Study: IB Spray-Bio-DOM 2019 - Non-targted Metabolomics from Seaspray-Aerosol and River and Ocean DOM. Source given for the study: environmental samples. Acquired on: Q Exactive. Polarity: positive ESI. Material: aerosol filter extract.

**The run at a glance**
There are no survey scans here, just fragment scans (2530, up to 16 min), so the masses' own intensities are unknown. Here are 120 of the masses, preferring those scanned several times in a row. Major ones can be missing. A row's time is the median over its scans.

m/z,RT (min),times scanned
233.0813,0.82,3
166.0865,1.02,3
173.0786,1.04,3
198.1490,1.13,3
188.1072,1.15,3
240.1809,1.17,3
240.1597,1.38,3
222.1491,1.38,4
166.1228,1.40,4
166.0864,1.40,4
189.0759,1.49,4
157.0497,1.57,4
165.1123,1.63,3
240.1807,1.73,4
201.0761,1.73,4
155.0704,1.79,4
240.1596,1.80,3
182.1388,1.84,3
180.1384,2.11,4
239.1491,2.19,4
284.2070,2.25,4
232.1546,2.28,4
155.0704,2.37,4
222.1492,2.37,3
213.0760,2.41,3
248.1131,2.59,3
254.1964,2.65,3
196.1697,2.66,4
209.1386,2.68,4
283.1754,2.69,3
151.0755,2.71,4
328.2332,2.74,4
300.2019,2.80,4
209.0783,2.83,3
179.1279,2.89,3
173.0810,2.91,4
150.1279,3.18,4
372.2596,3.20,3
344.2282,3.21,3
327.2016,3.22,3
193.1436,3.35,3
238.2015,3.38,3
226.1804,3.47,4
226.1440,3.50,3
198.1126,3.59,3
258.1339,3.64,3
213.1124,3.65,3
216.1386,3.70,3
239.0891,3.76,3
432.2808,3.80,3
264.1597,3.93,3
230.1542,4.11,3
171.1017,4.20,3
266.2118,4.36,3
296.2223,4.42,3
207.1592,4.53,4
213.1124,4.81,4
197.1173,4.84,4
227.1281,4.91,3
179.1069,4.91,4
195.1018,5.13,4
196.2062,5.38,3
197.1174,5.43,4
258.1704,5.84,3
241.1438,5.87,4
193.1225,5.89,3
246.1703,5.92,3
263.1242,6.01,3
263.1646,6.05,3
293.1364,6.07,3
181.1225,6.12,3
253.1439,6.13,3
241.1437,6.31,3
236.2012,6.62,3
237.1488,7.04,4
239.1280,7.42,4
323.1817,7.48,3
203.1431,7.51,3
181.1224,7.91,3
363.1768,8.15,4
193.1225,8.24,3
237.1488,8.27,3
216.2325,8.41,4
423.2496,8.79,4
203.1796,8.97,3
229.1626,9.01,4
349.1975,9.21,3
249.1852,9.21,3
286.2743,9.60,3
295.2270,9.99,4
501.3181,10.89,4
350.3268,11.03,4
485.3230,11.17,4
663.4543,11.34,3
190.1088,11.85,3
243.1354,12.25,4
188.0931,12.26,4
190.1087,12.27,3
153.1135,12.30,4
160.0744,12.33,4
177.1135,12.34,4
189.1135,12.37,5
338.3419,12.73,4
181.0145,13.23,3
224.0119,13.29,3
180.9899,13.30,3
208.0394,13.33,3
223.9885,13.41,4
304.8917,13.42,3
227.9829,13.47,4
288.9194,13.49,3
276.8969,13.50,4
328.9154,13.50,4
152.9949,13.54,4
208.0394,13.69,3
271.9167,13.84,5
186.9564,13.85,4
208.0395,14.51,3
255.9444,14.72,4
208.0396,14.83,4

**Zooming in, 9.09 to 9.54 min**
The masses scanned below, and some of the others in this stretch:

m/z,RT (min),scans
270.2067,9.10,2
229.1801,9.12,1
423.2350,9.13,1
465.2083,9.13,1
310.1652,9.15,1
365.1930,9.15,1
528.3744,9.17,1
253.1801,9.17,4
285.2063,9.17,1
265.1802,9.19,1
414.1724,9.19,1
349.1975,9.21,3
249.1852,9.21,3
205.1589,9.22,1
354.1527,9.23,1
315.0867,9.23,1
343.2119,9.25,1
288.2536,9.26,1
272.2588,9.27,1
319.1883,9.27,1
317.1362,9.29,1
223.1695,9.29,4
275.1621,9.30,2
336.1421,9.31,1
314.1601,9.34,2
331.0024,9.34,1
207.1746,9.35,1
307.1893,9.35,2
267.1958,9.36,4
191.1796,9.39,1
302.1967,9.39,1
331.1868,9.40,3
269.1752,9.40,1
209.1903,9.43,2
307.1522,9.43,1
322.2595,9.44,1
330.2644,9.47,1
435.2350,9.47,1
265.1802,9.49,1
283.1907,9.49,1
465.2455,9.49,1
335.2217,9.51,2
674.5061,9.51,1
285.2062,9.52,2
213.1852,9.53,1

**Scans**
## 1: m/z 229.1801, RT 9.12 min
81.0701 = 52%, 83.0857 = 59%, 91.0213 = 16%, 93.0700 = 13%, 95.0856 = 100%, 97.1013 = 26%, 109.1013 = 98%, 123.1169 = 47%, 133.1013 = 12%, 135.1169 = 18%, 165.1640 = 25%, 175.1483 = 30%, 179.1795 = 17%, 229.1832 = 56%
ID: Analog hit: Brassylic acid | O=C(O)CCCCCCCCCCCC(=O)O | [M+H-H2O]+ | delta +2.0157 | +H2. (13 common, 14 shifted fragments) Ion formula C13H25O3+. Reads as two more hydrogens (a reduced form). The link is tentative.
Assigned peaks:
- 81.0701 C6H9+
- 83.0857 C6H11+
- 93.0700 C7H9+
- 95.0856 C7H11+
- 97.1013 C7H13+
- 109.1013 C8H13+
- 123.1169 C9H15+
- 135.1169 C10H15+
- 165.1640 C12H21+ (loss of CH2O2 + H2O)
- 175.1483 C13H19+ (loss of 3 H2O)

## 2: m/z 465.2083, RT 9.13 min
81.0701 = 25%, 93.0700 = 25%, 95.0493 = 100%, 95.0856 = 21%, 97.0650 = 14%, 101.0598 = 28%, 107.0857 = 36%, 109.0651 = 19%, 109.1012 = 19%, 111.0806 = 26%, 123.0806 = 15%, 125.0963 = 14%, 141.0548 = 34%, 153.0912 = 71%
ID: Tentative composition C19H33N2O11+. Another ion of the same compound would help confirm this.
Assigned peaks:
- 81.0701 C6H9+
- 93.0700 C7H9+
- 95.0493 C6H7O+
- 95.0856 C7H11+
- 97.0650 C6H9O+
- 101.0598 C5H9O2+
- 107.0857 C8H11+
- 109.0651 C7H9O+
- 109.1012 C8H13+
- 111.0806 C7H11O+
- 125.0963 C8H13O+
- 141.0548 C7H9O3+
- 153.0912 C9H13O2+

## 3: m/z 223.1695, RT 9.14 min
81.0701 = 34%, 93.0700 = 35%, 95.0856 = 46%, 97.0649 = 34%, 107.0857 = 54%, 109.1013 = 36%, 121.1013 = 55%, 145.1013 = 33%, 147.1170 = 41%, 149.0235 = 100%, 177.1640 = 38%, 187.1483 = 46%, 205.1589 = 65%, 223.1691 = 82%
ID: Composition C14H23O2+; not identified further.
Assigned peaks:
- 81.0701 C6H9+
- 93.0700 C7H9+
- 95.0856 C7H11+
- 97.0649 C6H9O+
- 107.0857 C8H11+
- 109.1013 C8H13+
- 145.1013 C11H13+
- 147.1170 C11H15+ (loss of C3H8O2)
- 177.1640 C13H21+ (loss of CH2O2)
- 187.1483 C14H19+ (loss of 2 H2O)
- 205.1589 C14H21O+ (loss of H2O)
- 223.1691 C14H23O2+ precursor

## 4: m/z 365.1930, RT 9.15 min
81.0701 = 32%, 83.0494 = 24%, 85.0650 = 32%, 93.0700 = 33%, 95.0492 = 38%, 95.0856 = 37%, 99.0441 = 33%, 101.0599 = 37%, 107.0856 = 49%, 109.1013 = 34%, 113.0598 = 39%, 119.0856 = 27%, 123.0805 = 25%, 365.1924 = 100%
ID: Tentative composition C18H30NaO6+. Another ion of the same compound would help confirm this.
Assigned peaks:
- 81.0701 C6H9+
- 83.0494 C5H7O+
- 85.0650 C5H9O+
- 93.0700 C7H9+
- 95.0492 C6H7O+
- 95.0856 C7H11+
- 99.0441 C5H7O2+
- 101.0599 C5H9O2+
- 107.0856 C8H11+
- 109.1013 C8H13+
- 113.0598 C6H9O2+
- 119.0856 C9H11+
- 365.1924 C18H30NaO6+ precursor

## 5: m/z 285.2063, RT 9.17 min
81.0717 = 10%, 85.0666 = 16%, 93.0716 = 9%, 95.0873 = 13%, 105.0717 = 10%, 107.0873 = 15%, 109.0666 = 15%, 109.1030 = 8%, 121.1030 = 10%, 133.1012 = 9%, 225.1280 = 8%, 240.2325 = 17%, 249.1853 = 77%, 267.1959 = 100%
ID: Composition C16H29O4+; not identified further. Another ion of the same compound would help confirm this.
Assigned peaks:
- 249.1853 C16H25O2+ (loss of 2 H2O)
- 267.1959 C16H27O3+ (loss of H2O)

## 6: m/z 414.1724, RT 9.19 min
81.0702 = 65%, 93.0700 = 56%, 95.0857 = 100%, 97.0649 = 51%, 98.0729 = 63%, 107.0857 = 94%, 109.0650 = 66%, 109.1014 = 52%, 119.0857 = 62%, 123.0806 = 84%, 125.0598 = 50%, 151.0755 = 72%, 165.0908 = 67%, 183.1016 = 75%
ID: Small ions: 151.0755 C9H11O2+, 125.0598 C7H9O2+, 119.0857 C9H11+, 109.1014 C8H13+, 109.0650 C7H9O+, 107.0857 C8H11+, 97.0649 C6H9O+, 95.0857 C7H11+, 93.0700 C7H9+, 81.0702 C6H9+. Ranked ion formulas (unconfirmed): C14H28N3O11+ 0.22; C23H25FNO5+ 0.15. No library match.

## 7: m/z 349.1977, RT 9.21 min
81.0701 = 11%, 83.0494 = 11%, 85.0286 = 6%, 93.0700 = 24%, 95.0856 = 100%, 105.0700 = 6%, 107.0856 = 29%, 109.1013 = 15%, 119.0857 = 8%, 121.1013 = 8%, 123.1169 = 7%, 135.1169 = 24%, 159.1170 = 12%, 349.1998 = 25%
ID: Small ions: 159.1170 C12H15+, 135.1169 C10H15+, 123.1169 C9H15+, 119.0857 C9H11+, 109.1013 C8H13+, 107.0856 C8H11+, 105.0700 C8H9+, 95.0856 C7H11+, 93.0700 C7H9+, 85.0286 C4H5O2+, 83.0494 C5H7O+, 81.0701 C6H9+. Ranked ion formulas (unconfirmed): C15H29N2O7+ 0.43. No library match.

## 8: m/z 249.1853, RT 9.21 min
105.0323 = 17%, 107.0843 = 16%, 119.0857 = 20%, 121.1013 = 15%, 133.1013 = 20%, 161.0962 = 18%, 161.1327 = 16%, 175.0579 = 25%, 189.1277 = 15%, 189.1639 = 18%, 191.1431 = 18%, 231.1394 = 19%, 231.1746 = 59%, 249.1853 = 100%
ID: Likely formula C16H24O2 ([M+H]+, ion C16H25O2+).
Assigned peaks:
- 119.0857 C9H11+
- 161.0962 C11H13O+ (loss of C5H12O)
- 161.1327 C12H17+ (loss of C4H8O2)
- 189.1277 C13H17O+ (loss of C3H8O)
- 189.1639 C14H21+ (loss of C2H4O2)
- 191.1431 C13H19O+ (loss of C3H6O)
- 231.1746 C16H23O+ (loss of H2O)
- 249.1853 C16H25O2+ precursor

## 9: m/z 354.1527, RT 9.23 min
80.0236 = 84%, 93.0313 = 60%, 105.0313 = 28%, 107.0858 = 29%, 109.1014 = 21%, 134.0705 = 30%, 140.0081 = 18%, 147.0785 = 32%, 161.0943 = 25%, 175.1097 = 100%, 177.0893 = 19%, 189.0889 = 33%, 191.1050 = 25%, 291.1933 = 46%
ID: Tentative composition C15H25NNaO7+. Another ion of the same compound would help confirm this.
Assigned peaks:
- 93.0313 C4H6NaO+
- 105.0313 C5H6NaO+
- 107.0858 C8H11+
- 109.1014 C8H13+
- 147.0785 C8H12NaO+
- 161.0943 C9H14NaO+
- 175.1097 C10H16NaO+
- 177.0893 C9H14NaO2+
- 189.0889 C10H14NaO2+
- 191.1050 C10H16NaO2+

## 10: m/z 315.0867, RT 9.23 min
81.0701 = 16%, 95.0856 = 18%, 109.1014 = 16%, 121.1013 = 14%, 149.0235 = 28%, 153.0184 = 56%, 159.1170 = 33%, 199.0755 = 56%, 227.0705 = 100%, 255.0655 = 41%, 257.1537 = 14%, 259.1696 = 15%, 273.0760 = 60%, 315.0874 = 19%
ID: [M+H]+ of C17H14O6: CC(=O)OC1C(=O)c2c(O)cc(O)cc2OC1c1ccccc1.
Assigned peaks:
- 81.0701 C6H9+
- 149.0235 C8H5O3+
- 153.0184 C7H5O4+
- 199.0755 C13H11O2+
- 227.0705 C14H11O3+ (loss of C3H4O3)
- 255.0655 C15H11O4+ (piece *C1C(=O)c2c(O)cc(O)cc2OC1c1ccccc1)
- 273.0760 C15H13O5+ (loss of C2H2O)
- 315.0874 C17H15O6+ precursor
Candidates for C17H14O6 [M+H]+, with the chance of each:
- CC(=O)OC1C(=O)c2c(O)cc(O)cc2OC1c1ccccc1, p=0.93
- something else, p=0.07

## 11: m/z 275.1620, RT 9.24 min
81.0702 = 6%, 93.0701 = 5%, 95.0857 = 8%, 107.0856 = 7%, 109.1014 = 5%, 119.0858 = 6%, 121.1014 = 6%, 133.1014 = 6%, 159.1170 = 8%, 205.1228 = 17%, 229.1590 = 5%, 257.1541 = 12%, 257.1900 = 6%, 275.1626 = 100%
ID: Likely formula C15H24O3 ([M+Na]+, ion C15H24NaO3+). Another ion of the same compound would help confirm this.
Assigned peaks:
- 81.0702 C6H9+
- 93.0701 C7H9+
- 95.0857 C7H11+
- 107.0856 C8H11+
- 109.1014 C8H13+
- 119.0858 C9H11+
- 159.1170 C12H15+
- 205.1228 C13H17O2+
- 275.1626 C15H24NaO3+ precursor

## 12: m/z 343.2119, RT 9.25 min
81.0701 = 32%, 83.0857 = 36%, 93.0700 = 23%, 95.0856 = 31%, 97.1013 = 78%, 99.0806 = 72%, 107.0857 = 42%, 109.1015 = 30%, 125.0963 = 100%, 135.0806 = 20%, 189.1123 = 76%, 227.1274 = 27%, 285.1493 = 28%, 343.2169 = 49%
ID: Tentative composition C18H31O6+.
Assigned peaks:
- 81.0701 C6H9+
- 83.0857 C6H11+
- 93.0700 C7H9+
- 95.0856 C7H11+
- 97.1013 C7H13+
- 99.0806 C6H11O+
- 107.0857 C8H11+
- 109.1015 C8H13+
- 125.0963 C8H13O+
- 135.0806 C9H11O+
- 189.1123 C9H17O4+
- 227.1274 C12H19O4+

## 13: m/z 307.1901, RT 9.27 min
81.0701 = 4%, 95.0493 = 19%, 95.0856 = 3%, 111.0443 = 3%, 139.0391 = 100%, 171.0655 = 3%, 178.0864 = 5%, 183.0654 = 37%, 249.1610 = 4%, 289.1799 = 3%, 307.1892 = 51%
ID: Likely formula C18H26O4 ([M+H]+, ion C18H27O4+).
Assigned peaks:
- 95.0493 C6H7O+
- 139.0391 C7H7O3+
- 183.0654 C9H11O4+
- 307.1892 C18H27O4+ precursor
Candidates for C18H26O4 [M+H]+, with the chance of each:
- CC(C)=CCCC(C)=CCc1c(O)cc(CC(C)O)oc1=O, p=0.18
- something else, p=0.82

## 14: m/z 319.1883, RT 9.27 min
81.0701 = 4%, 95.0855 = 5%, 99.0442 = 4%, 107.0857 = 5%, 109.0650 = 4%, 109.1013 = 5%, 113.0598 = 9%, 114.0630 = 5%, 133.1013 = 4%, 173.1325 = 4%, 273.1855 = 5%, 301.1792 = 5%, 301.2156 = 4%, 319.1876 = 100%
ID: Likely formula C17H28O4 ([M+Na]+, ion C17H28NaO4+). Another ion of the same compound would help confirm this.
Assigned peaks:
- 81.0701 C6H9+
- 95.0855 C7H11+
- 99.0442 C5H7O2+
- 107.0857 C8H11+
- 109.0650 C7H9O+
- 109.1013 C8H13+
- 113.0598 C6H9O2+
- 173.1325 C13H17+
- 319.1876 C17H28NaO4+ precursor

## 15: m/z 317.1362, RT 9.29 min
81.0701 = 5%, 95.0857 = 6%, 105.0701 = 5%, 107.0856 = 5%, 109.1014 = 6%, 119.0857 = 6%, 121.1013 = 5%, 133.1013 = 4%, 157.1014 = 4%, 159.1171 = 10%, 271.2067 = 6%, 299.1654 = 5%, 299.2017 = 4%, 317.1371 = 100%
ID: Likely formula C16H22O5 ([M+Na]+, ion C16H22NaO5+).
Assigned peaks:
- 81.0701 C6H9+
- 95.0857 C7H11+
- 105.0701 C8H9+
- 107.0856 C8H11+
- 109.1014 C8H13+
- 119.0857 C9H11+
- 157.1014 C12H13+
- 159.1171 C12H15+
- 317.1371 C16H22NaO5+ precursor

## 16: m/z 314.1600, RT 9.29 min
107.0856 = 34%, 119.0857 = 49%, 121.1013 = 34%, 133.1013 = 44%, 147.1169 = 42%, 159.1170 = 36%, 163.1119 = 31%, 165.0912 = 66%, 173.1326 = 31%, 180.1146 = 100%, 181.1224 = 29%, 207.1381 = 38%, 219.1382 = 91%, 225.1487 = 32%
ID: Likely formula C15H20O6 ([M+NH4]+, ion C15H24NO6+). A better scan would help confirm this.
Assigned peaks:
- 107.0856 C8H11+
- 119.0857 C9H11+
- 147.1169 C11H15+
- 159.1170 C12H15+
- 163.1119 C11H15O+
- 165.0912 C10H13O2+
- 173.1326 C13H17+
- 180.1146 C11H16O2+•
- 181.1224 C11H17O2+
- 207.1381 C13H19O2+
- 219.1382 C14H19O2+ (loss of CH5NO4)
- 225.1487 C13H21O3+ (loss of C2H3NO3)

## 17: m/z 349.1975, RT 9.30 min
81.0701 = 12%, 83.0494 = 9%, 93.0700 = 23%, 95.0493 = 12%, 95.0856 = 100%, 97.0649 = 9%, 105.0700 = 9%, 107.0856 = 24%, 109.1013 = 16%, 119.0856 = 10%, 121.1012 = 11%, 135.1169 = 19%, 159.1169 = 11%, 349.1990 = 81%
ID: Small ions: 159.1169 C12H15+, 135.1169 C10H15+, 119.0856 C9H11+, 109.1013 C8H13+, 107.0856 C8H11+, 105.0700 C8H9+, 97.0649 C6H9O+, 95.0856 C7H11+, 95.0493 C6H7O+, 93.0700 C7H9+, 83.0494 C5H7O+, 81.0701 C6H9+. Formula: undetermined. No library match.

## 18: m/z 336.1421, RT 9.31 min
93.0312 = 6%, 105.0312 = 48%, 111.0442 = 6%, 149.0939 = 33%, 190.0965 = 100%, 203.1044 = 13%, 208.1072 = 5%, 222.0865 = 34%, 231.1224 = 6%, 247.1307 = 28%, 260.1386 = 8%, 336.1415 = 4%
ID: Likely formula C15H23NO6 ([M+Na]+, ion C15H23NNaO6+).
Assigned peaks:
- 93.0312 C4H6NaO+
- 105.0312 C5H6NaO+
- 111.0442 C6H7O2+
- 149.0939 C8H14NaO+
- 203.1044 C11H16NaO2+
- 231.1224 C11H19O5+
- 247.1307 C13H20NaO3+ (loss of C2H3NO3)
- 336.1415 C15H23NNaO6+ precursor

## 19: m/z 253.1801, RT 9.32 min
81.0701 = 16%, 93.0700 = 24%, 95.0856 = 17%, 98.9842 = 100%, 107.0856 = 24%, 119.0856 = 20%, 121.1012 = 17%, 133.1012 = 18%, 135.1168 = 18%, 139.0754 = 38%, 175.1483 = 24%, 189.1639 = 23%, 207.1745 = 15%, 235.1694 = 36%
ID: Composition C15H25O3+; not identified further.
Assigned peaks:
- 81.0701 C6H9+
- 93.0700 C7H9+
- 95.0856 C7H11+
- 107.0856 C8H11+
- 119.0856 C9H11+
- 135.1168 C10H15+
- 139.0754 C8H11O2+
- 175.1483 C13H19+ (loss of C2H6O3)
- 189.1639 C14H21+ (loss of CH2O2 + H2O)
- 207.1745 C14H23O+ (loss of CH2O2)
- 235.1694 C15H23O2+ (loss of H2O)

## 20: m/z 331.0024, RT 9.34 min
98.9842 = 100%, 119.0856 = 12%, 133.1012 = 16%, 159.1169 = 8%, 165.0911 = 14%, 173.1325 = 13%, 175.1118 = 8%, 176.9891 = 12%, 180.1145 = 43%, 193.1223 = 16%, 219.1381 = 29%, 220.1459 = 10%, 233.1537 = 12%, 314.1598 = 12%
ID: Small ions: 119.0856 C9H11+. Formula: undetermined. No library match.

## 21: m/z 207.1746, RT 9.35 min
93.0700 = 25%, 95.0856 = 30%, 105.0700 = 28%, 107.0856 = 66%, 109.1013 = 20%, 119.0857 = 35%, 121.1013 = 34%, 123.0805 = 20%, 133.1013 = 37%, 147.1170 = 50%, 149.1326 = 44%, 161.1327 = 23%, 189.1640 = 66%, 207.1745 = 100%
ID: Level 3: related to the [M+H]+ ion of b-Caryophyllene oxide, C=C1CCC2OC2(C)CCC2C1CC2(C)C, with -CH2 (-14.0157 Da). 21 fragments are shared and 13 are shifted. That gives C14H22O ([M+H]+). Most simply one CH2 fewer (demethylated form or lower homolog), position undetermined. Treat the relationship as a lead only.
Assigned peaks:
- 93.0700 C7H9+
- 95.0856 C7H11+
- 105.0700 C8H9+
- 107.0856 C8H11+
- 109.1013 C8H13+ (loss of C6H10O)
- 119.0857 C9H11+ (loss of C5H12O)
- 147.1170 C11H15+ (loss of C3H8O)
- 149.1326 C11H17+ (loss of C3H6O)
- 161.1327 C12H17+ (loss of C2H6O)
- 189.1640 C14H21+ (loss of H2O)
- 207.1745 C14H23O+ precursor

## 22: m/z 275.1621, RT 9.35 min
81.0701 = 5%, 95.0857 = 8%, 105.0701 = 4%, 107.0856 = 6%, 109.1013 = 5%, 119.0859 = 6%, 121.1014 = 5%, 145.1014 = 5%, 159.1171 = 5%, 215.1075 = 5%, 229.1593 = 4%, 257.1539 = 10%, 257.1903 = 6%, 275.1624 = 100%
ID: Likely formula C15H24O3 ([M+Na]+, ion C15H24NaO3+). Another ion of the same compound would help confirm this.
Assigned peaks:
- 81.0701 C6H9+
- 95.0857 C7H11+
- 105.0701 C8H9+
- 107.0856 C8H11+
- 109.1013 C8H13+
- 119.0859 C9H11+
- 145.1014 C11H13+
- 159.1171 C12H15+
- 275.1624 C15H24NaO3+ precursor

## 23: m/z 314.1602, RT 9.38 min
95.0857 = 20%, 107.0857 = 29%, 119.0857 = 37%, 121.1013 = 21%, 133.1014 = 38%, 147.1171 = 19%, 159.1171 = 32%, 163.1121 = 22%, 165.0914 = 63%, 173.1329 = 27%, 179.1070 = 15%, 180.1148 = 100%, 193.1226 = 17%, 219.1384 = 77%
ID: Comes out with scan 18, and the two masses fit one molecule, C15H23NO6, as [M+Na]+ there and [M+H]+ here. The ion is then C15H24NO6+.
Assigned peaks:
- 95.0857 C7H11+
- 107.0857 C8H11+
- 119.0857 C9H11+
- 147.1171 C11H15+
- 159.1171 C12H15+
- 163.1121 C11H15O+
- 165.0914 C10H13O2+
- 173.1329 C13H17+
- 179.1070 C11H15O2+
- 180.1148 C11H16O2+•
- 193.1226 C12H17O2+
- 219.1384 C14H19O2+ (loss of CH5NO4)

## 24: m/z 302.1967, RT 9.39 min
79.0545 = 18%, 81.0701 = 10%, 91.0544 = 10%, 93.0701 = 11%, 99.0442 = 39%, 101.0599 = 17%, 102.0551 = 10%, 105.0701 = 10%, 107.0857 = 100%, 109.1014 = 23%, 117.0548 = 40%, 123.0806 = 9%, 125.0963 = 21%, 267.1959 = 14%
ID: Likely formula C15H24O5 ([M+NH4]+, ion C15H28NO5+).
Assigned peaks:
- 79.0545 C6H7+
- 81.0701 C6H9+
- 91.0544 C7H7+
- 93.0701 C7H9+
- 99.0442 C5H7O2+
- 101.0599 C5H9O2+
- 105.0701 C8H9+
- 107.0857 C8H11+
- 109.1014 C8H13+
- 117.0548 C5H9O3+
- 125.0963 C8H13O+

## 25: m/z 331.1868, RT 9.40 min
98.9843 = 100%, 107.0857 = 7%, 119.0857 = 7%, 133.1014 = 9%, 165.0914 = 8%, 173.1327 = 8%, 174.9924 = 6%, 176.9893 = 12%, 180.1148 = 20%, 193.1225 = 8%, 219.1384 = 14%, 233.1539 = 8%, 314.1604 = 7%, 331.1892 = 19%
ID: Tentative composition C15H27N2O6+. Another ion of the same compound would help confirm this. Much of the strong signal is not assigned to this ion.

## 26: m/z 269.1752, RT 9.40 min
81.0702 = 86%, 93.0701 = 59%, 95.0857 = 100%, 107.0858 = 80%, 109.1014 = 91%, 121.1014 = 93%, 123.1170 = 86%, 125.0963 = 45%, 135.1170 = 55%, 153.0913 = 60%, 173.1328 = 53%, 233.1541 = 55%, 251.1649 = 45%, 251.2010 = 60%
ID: Composition C15H25O4+; not identified further.
Assigned peaks:
- 81.0702 C6H9+
- 93.0701 C7H9+
- 95.0857 C7H11+
- 107.0858 C8H11+
- 109.1014 C8H13+
- 123.1170 C9H15+
- 125.0963 C8H13O+
- 135.1170 C10H15+
- 153.0913 C9H13O2+
- 173.1328 C13H17+
- 233.1541 C15H21O2+ (loss of 2 H2O)
- 251.1649 C15H23O3+ (loss of H2O)

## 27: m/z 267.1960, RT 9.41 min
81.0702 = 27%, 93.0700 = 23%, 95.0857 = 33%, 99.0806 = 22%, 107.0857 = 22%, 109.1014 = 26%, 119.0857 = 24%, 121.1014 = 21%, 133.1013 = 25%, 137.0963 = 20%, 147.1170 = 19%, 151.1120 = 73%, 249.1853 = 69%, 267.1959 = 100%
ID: Composition C16H27O3+; not identified further.
Assigned peaks:
- 81.0702 C6H9+
- 93.0700 C7H9+
- 95.0857 C7H11+
- 99.0806 C6H11O+
- 107.0857 C8H11+
- 109.1014 C8H13+
- 119.0857 C9H11+
- 137.0963 C9H13O+
- 147.1170 C11H15+
- 151.1120 C10H15O+
- 249.1853 C16H25O2+ (loss of H2O)
- 267.1959 C16H27O3+ precursor

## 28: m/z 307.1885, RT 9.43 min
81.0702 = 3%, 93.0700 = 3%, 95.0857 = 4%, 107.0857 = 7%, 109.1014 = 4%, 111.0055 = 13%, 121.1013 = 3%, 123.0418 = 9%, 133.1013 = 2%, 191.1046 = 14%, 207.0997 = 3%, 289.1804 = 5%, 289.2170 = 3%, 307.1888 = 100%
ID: Composition C16H28NaO4+; not identified further. Another ion of the same compound would help confirm this.
Assigned peaks:
- 81.0702 C6H9+
- 93.0700 C7H9+
- 95.0857 C7H11+
- 107.0857 C8H11+
- 109.1014 C8H13+
- 111.0055 C3H4NaO3+
- 123.0418 C5H8NaO2+
- 191.1046 C10H16NaO2+
- 207.0997 C10H16NaO3+
- 307.1888 C16H28NaO4+ precursor

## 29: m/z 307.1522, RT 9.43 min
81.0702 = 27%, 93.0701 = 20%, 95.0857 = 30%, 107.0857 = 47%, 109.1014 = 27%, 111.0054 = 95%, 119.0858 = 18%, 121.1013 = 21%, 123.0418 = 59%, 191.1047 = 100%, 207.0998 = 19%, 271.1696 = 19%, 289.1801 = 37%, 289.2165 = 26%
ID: Comes out with scan 24, and together they fit one molecule, C15H24O5, as [M+NH4]+ there and [M+Na]+ here. The ion is then C15H24NaO5+.
Assigned peaks:
- 81.0702 C6H9+
- 93.0701 C7H9+
- 95.0857 C7H11+
- 107.0857 C8H11+
- 109.1014 C8H13+
- 111.0054 C3H4NaO3+
- 119.0858 C9H11+
- 123.0418 C5H8NaO2+
- 191.1047 C10H16NaO2+
- 207.0998 C10H16NaO3+

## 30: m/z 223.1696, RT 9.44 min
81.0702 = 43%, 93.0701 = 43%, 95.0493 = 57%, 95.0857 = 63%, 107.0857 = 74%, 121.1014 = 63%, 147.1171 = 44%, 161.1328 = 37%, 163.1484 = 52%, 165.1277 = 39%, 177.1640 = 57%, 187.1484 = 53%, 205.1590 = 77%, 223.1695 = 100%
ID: Likely formula C14H22O2 ([M+H]+, ion C14H23O2+).
Assigned peaks:
- 81.0702 C6H9+
- 93.0701 C7H9+
- 95.0493 C6H7O+
- 95.0857 C7H11+
- 107.0857 C8H11+
- 147.1171 C11H15+ (loss of C3H8O2)
- 161.1328 C12H17+ (loss of C2H6O2)
- 163.1484 C12H19+ (loss of C2H4O2)
- 165.1277 C11H17O+ (loss of C3H6O)
- 177.1640 C13H21+ (loss of CH2O2)
- 187.1484 C14H19+ (loss of 2 H2O)
- 205.1590 C14H21O+ (loss of H2O)
- 223.1695 C14H23O2+ precursor

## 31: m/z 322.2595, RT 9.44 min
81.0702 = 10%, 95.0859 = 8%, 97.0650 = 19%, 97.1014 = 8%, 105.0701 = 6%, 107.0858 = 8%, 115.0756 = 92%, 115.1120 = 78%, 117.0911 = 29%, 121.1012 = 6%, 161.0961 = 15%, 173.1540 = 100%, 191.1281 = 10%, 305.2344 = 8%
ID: Likely formula C16H32O5 ([M+NH4]+, ion C16H36NO5+).
Assigned peaks:
- 81.0702 C6H9+
- 95.0859 C7H11+
- 97.0650 C6H9O+
- 97.1014 C7H13+
- 105.0701 C8H9+
- 107.0858 C8H11+
- 115.0756 C6H11O2+
- 115.1120 C7H15O+
- 117.0911 C6H13O2+
- 161.0961 C11H13O+
- 173.1540 C10H21O2+
- 191.1281 C9H19O4+

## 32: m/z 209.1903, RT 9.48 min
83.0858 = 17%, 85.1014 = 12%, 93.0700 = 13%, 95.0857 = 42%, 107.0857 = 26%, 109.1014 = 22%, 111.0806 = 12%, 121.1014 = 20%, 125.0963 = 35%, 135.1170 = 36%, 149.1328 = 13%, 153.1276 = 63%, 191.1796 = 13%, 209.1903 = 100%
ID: Composition C14H25O+; not identified further.
Assigned peaks:
- 83.0858 C6H11+
- 85.1014 C6H13+
- 93.0700 C7H9+
- 95.0857 C7H11+
- 107.0857 C8H11+
- 109.1014 C8H13+
- 111.0806 C7H11O+ (loss of C7H14)
- 125.0963 C8H13O+ (loss of C6H12)
- 135.1170 C10H15+ (loss of C4H10O)
- 149.1328 C11H17+ (loss of C3H8O)
- 153.1276 C10H17O+ (loss of C4H8)
- 191.1796 C14H23+ (loss of H2O)
- 209.1903 C14H25O+ precursor

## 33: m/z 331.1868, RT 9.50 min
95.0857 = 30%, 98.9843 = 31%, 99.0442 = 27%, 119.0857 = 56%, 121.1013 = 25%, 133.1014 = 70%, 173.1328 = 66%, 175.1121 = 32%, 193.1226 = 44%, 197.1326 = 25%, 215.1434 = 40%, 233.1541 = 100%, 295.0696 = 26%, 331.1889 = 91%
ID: Small ions: 173.1328 C13H17+, 119.0857 C9H11+, 99.0442 C5H7O2+, 95.0857 C7H11+. Ranked ion formulas (unconfirmed): C15H27N2O6+ 0.14. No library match.

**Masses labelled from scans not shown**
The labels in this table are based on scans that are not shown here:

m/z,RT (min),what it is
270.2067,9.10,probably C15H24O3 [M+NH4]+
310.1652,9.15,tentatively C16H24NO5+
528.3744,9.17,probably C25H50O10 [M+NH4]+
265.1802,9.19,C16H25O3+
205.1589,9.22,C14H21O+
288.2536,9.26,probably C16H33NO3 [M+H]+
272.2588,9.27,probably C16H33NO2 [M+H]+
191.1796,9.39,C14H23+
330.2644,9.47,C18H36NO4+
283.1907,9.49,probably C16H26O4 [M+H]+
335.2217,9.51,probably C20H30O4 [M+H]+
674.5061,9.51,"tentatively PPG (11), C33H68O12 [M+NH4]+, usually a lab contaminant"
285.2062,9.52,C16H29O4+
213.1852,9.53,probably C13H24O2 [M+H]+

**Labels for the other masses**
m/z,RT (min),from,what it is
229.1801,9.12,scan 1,C13H25O3+
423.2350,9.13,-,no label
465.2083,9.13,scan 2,tentatively C19H33N2O11+
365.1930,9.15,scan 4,tentatively C18H30NaO6+
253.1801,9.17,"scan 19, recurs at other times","C15H25O3+ (perhaps background, or a peak's tail)"
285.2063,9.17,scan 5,probably C16H29O4+
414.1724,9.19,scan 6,no label
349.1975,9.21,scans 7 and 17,no label
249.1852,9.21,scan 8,probably C16H24O2 [M+H]+
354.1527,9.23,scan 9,tentatively C15H25NNaO7+
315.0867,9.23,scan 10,"CC(=O)OC1C(=O)c2c(O)cc(O)cc2OC1c1ccccc1, C17H14O6 [M+H]+"
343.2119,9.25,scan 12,tentatively C18H31O6+
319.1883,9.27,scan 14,probably C17H28O4 [M+Na]+
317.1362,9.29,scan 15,probably C16H22O5 [M+Na]+
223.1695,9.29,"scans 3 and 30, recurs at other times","probably C14H22O2 [M+H]+ (perhaps background, or a peak's tail)"
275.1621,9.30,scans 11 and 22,probably C15H24O3 [M+Na]+
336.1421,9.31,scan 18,probably C15H23NO6 [M+Na]+
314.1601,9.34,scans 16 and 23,probably C15H20O6 [M+NH4]+
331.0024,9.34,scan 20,no label
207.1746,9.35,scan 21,probably C14H22O [M+H]+
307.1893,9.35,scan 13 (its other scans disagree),probably C18H26O4 [M+H]+
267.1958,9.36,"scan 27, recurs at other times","C16H27O3+ (perhaps background, or a peak's tail)"
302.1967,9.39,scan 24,probably C15H24O5 [M+NH4]+
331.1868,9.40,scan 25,tentatively C15H27N2O6+ (the spectrum may be mixed)
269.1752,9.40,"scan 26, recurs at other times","C15H25O4+ (perhaps background, or a peak's tail)"
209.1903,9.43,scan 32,C14H25O+
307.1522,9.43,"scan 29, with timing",probably [M+Na]+ of the molecule that gives 302.1967 (C15H24O5)
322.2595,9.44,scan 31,probably C16H32O5 [M+NH4]+
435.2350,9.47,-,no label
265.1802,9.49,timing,probably [M+H-H2O]+ of the molecule that gives 283.1907 (C16H26O4)
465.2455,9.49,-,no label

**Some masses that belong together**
- At 9.39 min, 2 masses probably come from one molecule, C15H24O5: 302.1967 [M+NH4]+ and 307.1522 [M+Na]+.
- At 9.49 min, 2 masses probably come from one molecule, C16H26O4: 283.1907 [M+H]+ and 265.1802 [M+H-H2O]+.